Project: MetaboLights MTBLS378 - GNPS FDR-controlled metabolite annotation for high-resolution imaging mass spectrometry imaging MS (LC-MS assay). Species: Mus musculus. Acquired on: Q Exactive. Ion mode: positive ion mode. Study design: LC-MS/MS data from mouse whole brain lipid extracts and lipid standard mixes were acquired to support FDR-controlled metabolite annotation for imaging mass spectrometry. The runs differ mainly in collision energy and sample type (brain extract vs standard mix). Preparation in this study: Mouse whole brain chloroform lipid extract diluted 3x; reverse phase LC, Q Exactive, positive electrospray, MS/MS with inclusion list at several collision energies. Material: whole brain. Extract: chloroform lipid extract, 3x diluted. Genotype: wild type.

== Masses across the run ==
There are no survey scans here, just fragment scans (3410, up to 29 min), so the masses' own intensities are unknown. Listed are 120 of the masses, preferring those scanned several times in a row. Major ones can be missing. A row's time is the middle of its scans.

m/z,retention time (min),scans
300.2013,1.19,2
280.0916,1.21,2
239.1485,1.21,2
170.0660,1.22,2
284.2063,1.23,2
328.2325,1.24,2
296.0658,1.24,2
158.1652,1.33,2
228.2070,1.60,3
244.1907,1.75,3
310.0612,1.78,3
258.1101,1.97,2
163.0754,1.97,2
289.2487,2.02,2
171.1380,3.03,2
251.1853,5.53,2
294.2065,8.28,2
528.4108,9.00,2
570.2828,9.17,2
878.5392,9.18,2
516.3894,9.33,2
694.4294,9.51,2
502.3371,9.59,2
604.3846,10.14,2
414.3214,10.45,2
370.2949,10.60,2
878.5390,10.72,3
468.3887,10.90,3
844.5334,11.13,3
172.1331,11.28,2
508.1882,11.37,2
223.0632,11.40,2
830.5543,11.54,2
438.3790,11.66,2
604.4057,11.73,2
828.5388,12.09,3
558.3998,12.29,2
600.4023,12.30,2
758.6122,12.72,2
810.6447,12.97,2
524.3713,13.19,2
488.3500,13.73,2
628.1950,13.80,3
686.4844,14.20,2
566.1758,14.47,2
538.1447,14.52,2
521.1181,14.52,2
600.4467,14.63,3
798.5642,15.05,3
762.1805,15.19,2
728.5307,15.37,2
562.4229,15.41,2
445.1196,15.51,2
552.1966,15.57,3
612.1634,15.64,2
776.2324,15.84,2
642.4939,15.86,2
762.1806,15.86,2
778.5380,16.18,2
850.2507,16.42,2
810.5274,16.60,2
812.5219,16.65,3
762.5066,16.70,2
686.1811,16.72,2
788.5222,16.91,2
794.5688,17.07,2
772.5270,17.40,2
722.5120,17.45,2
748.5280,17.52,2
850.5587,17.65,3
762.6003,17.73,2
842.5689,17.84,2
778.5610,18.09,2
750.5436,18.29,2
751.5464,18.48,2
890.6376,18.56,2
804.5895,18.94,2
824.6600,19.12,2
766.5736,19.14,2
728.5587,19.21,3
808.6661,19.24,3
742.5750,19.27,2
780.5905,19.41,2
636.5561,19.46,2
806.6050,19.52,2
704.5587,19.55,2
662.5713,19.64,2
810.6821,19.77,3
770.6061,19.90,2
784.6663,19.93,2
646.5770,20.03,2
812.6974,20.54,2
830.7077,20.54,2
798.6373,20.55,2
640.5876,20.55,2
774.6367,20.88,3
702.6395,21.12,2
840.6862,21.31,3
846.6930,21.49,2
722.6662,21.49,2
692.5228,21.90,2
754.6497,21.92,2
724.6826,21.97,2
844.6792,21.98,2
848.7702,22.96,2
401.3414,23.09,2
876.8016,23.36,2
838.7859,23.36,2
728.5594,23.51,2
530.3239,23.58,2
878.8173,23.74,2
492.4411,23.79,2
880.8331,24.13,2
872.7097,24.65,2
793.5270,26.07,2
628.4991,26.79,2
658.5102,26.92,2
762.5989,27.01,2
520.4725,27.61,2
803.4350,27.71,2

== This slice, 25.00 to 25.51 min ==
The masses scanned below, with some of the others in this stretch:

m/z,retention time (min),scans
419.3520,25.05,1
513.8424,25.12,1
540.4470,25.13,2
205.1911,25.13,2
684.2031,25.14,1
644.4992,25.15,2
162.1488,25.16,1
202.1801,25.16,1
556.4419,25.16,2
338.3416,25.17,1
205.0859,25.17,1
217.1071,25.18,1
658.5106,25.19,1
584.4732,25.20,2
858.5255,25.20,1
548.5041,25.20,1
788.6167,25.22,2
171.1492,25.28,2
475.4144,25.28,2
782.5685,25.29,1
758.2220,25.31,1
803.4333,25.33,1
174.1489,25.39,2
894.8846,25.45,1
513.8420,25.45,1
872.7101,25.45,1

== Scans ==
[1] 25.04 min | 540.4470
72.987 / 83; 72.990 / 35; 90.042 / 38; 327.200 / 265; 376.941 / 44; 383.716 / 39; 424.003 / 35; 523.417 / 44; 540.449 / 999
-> Tentatively CCCCCCCCCCCCCCOCCOCCOCCOCCOCCOCCOCCO or a related isomer (C28H58O8, [M+NH4]+). Likely class: Organooxygen compounds. A better scan would help confirm this.
Fragment ions:
  540.449 precursor
  523.417 C28H59O8+ loss of NH3
  327.200 C14H31O8+

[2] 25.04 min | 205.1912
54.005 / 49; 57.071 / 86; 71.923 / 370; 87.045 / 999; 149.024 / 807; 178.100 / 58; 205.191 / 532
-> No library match. No formula scored well. By mass alone: 57.071 C4H9+.

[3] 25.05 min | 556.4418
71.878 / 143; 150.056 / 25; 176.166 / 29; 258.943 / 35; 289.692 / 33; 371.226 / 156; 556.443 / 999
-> Tentatively Octaethylene glycol monododecyl ether, CCCCCCCCCCCCOCCOCCOCCOCCOCCOCCOCCOCCO or a related isomer (C28H58O9, [M+NH4]+).

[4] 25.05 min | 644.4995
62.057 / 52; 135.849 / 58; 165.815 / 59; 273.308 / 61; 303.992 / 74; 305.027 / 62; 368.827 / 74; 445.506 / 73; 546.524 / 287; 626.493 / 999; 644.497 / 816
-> Likely the lipid CerP 36:2;O2 (C36H70NO6P, [M+H]+). A better scan would help confirm this.
Fragment ions:
  644.497 precursor
  626.493 C36H69NO5P+ loss of H2O
  546.524 C36H68NO2+ loss of H3PO4

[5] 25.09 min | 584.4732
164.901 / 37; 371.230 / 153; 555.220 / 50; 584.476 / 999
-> Ion C30H66NO9+, likely [M+NH4]+ of C30H62O9; structure open. A better scan would help confirm this.
Structure candidates for C30H62O9 [M+NH4]+, most likely first:
  CCCCCCCCCCCCCCOCCOCCOCCOCCOCCOCCOCCOCCO: 0.32
  none of these: 0.68
Fragment ions:
  584.476 precursor
  371.230 C16H35O9+

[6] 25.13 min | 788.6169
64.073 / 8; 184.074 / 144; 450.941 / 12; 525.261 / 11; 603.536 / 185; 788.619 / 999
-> Fragments are those of a phosphatidylcholine. Mass fits PC 36:1, C44H86NO8P, as [M+H]+.
Fragment ions:
  788.619 precursor
  603.536 C39H71O4+
  184.074 C5H15NO4P+

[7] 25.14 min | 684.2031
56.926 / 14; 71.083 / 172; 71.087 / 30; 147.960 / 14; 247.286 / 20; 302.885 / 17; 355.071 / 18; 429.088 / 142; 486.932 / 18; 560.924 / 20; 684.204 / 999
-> Likely siloxane background ion. A better scan would help confirm this.

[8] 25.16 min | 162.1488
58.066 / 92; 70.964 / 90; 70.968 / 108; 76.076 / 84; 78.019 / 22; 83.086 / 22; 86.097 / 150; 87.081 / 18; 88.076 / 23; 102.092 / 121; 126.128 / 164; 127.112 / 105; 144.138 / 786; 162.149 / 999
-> Composition C8H20NO2+; not identified further.
Fragment ions:
  162.149 precursor
  144.138 C8H18NO+ loss of H2O
  127.112 C8H15O+ loss of H2O + NH3
  126.128 C8H16N+ loss of 2 H2O
  102.092 C5H12NO+ loss of C3H8O
  86.097 C5H12N+ loss of C3H8O2
  76.076 C3H10NO+ loss of C5H10O
  58.066 C3H8N+

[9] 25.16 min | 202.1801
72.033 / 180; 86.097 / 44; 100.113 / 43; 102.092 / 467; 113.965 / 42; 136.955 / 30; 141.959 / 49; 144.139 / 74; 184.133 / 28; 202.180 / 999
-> Composition C11H24NO2+; not identified further.
Structure candidates, most likely first:
  Cyclohexyl isovalerate, CC(C)CC(=O)OC1CCCCC1 as [M+NH4]+: 0.18
  4-Hydroxy-1-(2-hydroxyethyl)-2,2,6,6-tetramethylpiperidine, CC1(C)CC(O)CC(C)(C)N1CCO as [M+H]+: 0.04
  2-Hexenyl 2-methylbutyrate, CCCC=CCOC(=O)C(C)CC as [M+NH4]+: 0.03
  none of these: 0.75
Fragment ions:
  202.180 precursor
  144.139 C8H18NO+ loss of C3H6O
  102.092 C5H12NO+
  100.113 C6H14N+
  86.097 C5H12N+

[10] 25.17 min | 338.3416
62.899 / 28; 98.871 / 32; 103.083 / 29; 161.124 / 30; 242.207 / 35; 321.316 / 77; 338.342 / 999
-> Ion formula probably C22H44NO+.

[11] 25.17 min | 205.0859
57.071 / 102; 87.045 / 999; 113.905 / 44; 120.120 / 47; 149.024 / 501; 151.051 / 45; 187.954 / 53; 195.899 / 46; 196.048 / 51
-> [M+H-H2O]+ of C12H14O4, probably Monobutyl phthalate, CCCCOC(=O)c1ccccc1C(=O)O.
Structure candidates for C12H14O4 [M+H-H2O]+, most likely first:
  Monobutyl phthalate, CCCCOC(=O)c1ccccc1C(=O)O: 0.79
  none of these: 0.21
Fragment ions:
  149.024 C8H5O3+ (piece *C(=O)c1ccccc1C(=O)O)
  87.045 C4H7O2+
  57.071 C4H9+ (piece *CCCC)

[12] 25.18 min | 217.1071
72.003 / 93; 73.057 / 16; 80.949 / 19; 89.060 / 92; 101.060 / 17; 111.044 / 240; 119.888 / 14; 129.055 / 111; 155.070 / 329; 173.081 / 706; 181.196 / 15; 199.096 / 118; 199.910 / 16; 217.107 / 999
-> [M+H]+ of C10H16O5; best candidate, uncertain: Lactone G (AA-DEG), O=C1CCCCC(=O)OCCOCCO1. A better scan would help confirm this.
Structure candidates for C10H16O5 [M+H]+, most likely first:
  Lactone G (AA-DEG), O=C1CCCCC(=O)OCCOCCO1: 0.57
  none of these: 0.43
Fragment ions:
  217.107 precursor
  199.096 C10H15O4+ loss of H2O
  173.081 C8H13O4+ loss of C2H4O
  155.070 C8H11O3+ loss of C2H6O2
  129.055 C6H9O3+ loss of C4H8O2
  111.044 C6H7O2+
  89.060 C4H9O2+

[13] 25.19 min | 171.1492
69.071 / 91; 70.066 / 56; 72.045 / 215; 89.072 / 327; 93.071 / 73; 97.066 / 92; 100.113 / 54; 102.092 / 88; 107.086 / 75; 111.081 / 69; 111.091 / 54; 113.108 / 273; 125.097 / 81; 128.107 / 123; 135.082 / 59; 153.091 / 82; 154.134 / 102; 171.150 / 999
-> Ion C9H19N2O+, likely [M+H]+ of C9H18N2O; structure open.
Fragment ions:
  171.150 precursor
  128.107 C7H14NO+ loss of C2H5N
  125.097 C8H13O+ loss of CH6N2
  113.108 C6H13N2+ loss of C3H6O
  111.091 C6H11N2+ loss of C3H8O
  111.081 C7H11O+ loss of C2H8N2
  107.086 C8H11+
  102.092 C5H12NO+ loss of C4H7N
  100.113 C6H14N+ loss of C3H5NO
  97.066 C6H9O+ loss of C3H10N2
  93.071 C7H9+
  89.072 C3H9N2O+ loss of C6H10
  72.045 C3H6NO+ loss of C6H13N
  70.066 C4H8N+
  69.071 C5H9+

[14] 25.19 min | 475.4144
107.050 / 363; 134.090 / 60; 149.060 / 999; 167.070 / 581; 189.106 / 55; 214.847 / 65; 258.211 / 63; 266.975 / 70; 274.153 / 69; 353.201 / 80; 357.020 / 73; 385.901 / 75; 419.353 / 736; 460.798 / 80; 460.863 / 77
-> Tentatively octadecyl 3-(3-tert-butyl-4-hydroxyphenyl)propanoate, CCCCCCCCCCCCCCCCCCOC(=O)CCc1ccc(O)c(C(C)(C)C)c1 or a related isomer (C31H54O3, [M+H]+). Likely class: Fatty Acyls.
Structure candidates for C31H54O3 [M+H]+, most likely first:
  octadecyl 3-(3-tert-butyl-4-hydroxyphenyl)propanoate, CCCCCCCCCCCCCCCCCCOC(=O)CCc1ccc(O)c(C(C)(C)C)c1: 0.34
  tetradecyl 3-(3,5-ditert-butyl-4-hydroxyphenyl)propanoate, CCCCCCCCCCCCCCOC(=O)CCc1cc(C(C)(C)C)c(O)c(C(C)(C)C)c1: 0.06
  octadecan-2-yl 3-(3-tert-butyl-4-hydroxyphenyl)propanoate, CCCCCCCCCCCCCCCCC(C)OC(=O)CCc1ccc(O)c(C(C)(C)C)c1: 0.04
  octadecyl 3-(2-tert-butyl-4-hydroxyphenyl)propanoate, CCCCCCCCCCCCCCCCCCOC(=O)CCc1ccc(O)cc1C(C)(C)C: 0.04
  none of these: 0.52
Fragment ions:
  419.353 C27H47O3+ loss of C4H8
  167.070 C9H11O3+
  149.060 C9H9O2+
  107.050 C7H7O+

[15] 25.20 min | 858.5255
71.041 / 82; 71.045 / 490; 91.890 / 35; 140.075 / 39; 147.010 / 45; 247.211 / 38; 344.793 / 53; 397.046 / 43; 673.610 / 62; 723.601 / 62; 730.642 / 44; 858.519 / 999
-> Composition C46H78NNaO10P+; not identified further. A better scan would help confirm this.

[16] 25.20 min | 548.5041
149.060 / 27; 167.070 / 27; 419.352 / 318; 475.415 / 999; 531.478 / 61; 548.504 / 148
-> Composition C35H66NO3+; not identified further. Likely class: Fatty Acyls.
Fragment ions:
  548.504 precursor
  531.478 C35H63O3+ loss of NH3
  475.415 C31H55O3+ loss of C4H11N
  419.352 C27H47O3+

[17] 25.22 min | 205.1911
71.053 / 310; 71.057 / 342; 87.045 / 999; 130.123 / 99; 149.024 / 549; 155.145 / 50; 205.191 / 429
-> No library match. No formula scored well.

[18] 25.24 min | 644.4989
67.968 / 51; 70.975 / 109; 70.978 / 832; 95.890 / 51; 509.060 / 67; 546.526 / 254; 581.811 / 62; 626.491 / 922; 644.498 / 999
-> Likely the lipid CerP 36:2;O2 (C36H70NO6P, [M+H]+). A better scan would help confirm this.
Fragment ions:
  644.498 precursor
  626.491 C36H69NO5P+ loss of H2O
  546.526 C36H68NO2+ loss of H3PO4

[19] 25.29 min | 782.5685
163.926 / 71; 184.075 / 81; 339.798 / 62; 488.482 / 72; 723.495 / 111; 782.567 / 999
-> Ion C44H81NO8P+, likely [M+H]+ of C44H80NO8P; structure open.
Fragment ions:
  782.567 precursor
  723.495 C41H72O8P+ loss of C3H9N
  488.482 C33H62NO+

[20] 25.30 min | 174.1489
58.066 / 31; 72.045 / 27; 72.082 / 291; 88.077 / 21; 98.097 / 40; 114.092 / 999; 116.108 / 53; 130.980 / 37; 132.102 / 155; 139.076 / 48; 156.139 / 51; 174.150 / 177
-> Ion C9H20NO2+, likely [M+H]+ of C9H19NO2; structure open.
Structure candidates for C9H19NO2 [M+H]+, most likely first:
  CC(=O)CC(C)NC(C)(C)CO (in silico): 0.14
  none of these: 0.86
Fragment ions:
  174.150 precursor
  156.139 C9H18NO+ loss of H2O
  132.102 C6H14NO2+ loss of C3H6
  116.108 C6H14NO+ loss of C3H6O
  114.092 C6H12NO+ loss of C3H8O
  72.082 C4H10N+

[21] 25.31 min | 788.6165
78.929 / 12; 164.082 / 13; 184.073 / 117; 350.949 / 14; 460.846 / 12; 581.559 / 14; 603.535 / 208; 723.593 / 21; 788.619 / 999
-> phosphatidylcholine; PC 36:1; C44H86NO8P; [M+H]+.
Fragment ions:
  788.619 precursor
  723.593 C40H84O8P+ loss of C4H3N
  603.535 C39H71O4+
  184.073 C5H15NO4P+

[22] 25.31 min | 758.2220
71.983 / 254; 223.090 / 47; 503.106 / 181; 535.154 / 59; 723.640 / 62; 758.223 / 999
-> Likely siloxane background ion. A better scan would help confirm this.

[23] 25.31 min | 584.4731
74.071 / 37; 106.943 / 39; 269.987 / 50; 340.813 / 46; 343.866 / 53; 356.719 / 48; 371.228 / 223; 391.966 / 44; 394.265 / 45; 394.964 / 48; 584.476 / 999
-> Ion formula probably C30H66NO9+. A better scan would help confirm this.

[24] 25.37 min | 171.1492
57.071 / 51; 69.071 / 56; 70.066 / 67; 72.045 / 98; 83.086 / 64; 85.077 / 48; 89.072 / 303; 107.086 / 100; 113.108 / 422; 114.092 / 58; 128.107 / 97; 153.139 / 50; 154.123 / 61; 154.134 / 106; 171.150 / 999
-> Ion C9H19N2O+, likely [M+H]+ of C9H18N2O; structure open.
Fragment ions:
  171.150 precursor
  154.123 C9H16NO+ loss of NH3
  153.139 C9H17N2+ loss of H2O
  128.107 C7H14NO+ loss of C2H5N
  114.092 C6H12NO+ loss of C3H7N
  113.108 C6H13N2+ loss of C3H6O
  107.086 C8H11+
  89.072 C3H9N2O+ loss of C6H10
  85.077 C4H9N2+ loss of C5H10O
  83.086 C6H11+ loss of C3H8N2O
  72.045 C3H6NO+ loss of C6H13N
  70.066 C4H8N+
  69.071 C5H9+
  57.071 C4H9+

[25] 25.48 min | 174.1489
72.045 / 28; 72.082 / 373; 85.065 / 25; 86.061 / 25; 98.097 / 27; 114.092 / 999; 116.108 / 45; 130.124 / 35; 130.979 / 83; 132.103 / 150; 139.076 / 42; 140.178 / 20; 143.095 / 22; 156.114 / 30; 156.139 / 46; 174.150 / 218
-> Ion C9H20NO2+, likely [M+H]+ of C9H19NO2; structure open.
Structure candidates for C9H19NO2 [M+H]+, most likely first:
  CC(=O)CC(C)NC(C)(C)CO (in silico): 0.14
  none of these: 0.86
Fragment ions:
  174.150 precursor
  156.139 C9H18NO+ loss of H2O
  132.103 C6H14NO2+ loss of C3H6
  116.108 C6H14NO+ loss of C3H6O
  114.092 C6H12NO+ loss of C3H8O
  72.082 C4H10N+

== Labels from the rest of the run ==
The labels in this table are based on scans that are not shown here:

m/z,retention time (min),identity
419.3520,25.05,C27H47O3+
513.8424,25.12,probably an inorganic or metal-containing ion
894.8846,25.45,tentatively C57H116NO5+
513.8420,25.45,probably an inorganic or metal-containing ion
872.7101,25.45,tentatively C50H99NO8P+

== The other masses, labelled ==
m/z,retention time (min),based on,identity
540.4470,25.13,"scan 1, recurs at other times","tentatively CCCCCCCCCCCCCCOCCOCCOCCOCCOCCOCCOCCO or an isomer, C28H58O8 [M+NH4]+, usually a lab contaminant (perhaps background, or a peak's tail)"
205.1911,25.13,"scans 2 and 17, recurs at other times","unassigned (perhaps background, or a peak's tail)"
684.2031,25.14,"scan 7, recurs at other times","probably a siloxane background ion (perhaps background, or a peak's tail)"
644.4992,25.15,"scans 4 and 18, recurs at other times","likely CerP 36:2;O2, C36H70NO6P [M+H]+ (perhaps background, or a peak's tail)"
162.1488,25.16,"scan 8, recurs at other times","C8H20NO2+ (perhaps background, or a peak's tail)"
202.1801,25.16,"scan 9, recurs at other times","C11H24NO2+ (perhaps background, or a peak's tail)"
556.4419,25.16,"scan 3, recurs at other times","tentatively Octaethylene glycol monododecyl ether or an isomer, C28H58O9 [M+NH4]+, usually a lab contaminant (perhaps background, or a peak's tail)"
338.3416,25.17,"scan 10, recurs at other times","tentatively C22H44NO+ (perhaps background, or a peak's tail)"
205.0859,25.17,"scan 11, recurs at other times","likely Monobutyl phthalate, C12H14O4 [M+H-H2O]+, usually a lab contaminant (perhaps background, or a peak's tail)"
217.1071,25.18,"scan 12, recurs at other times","tentatively Lactone G (AA-DEG), C10H16O5 [M+H]+, usually a lab contaminant (perhaps background, or a peak's tail)"
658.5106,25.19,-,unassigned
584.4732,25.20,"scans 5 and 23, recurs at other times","probably C30H62O9 [M+NH4]+ (perhaps background, or a peak's tail)"
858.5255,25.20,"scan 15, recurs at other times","probably C46H78NNaO10P+ (perhaps background, or a peak's tail)"
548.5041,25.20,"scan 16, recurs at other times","C35H66NO3+ (perhaps background, or a peak's tail)"
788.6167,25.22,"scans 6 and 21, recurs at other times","PC 36:1, C44H86NO8P [M+H]+ (perhaps background, or a peak's tail)"
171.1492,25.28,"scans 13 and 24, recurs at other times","probably C9H18N2O [M+H]+ (perhaps background, or a peak's tail)"
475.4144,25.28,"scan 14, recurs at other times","tentatively octadecyl 3-(3-tert-butyl-4-hydroxyphenyl)propanoate or an isomer, C31H54O3 [M+H]+, usually a lab contaminant (perhaps background, or a peak's tail)"
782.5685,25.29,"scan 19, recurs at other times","probably C44H80NO8P [M+H]+ (perhaps background, or a peak's tail)"
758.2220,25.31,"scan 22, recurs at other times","probably a siloxane background ion (perhaps background, or a peak's tail)"
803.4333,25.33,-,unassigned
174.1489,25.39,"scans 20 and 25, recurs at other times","probably C9H19NO2 [M+H]+ (perhaps background, or a peak's tail)"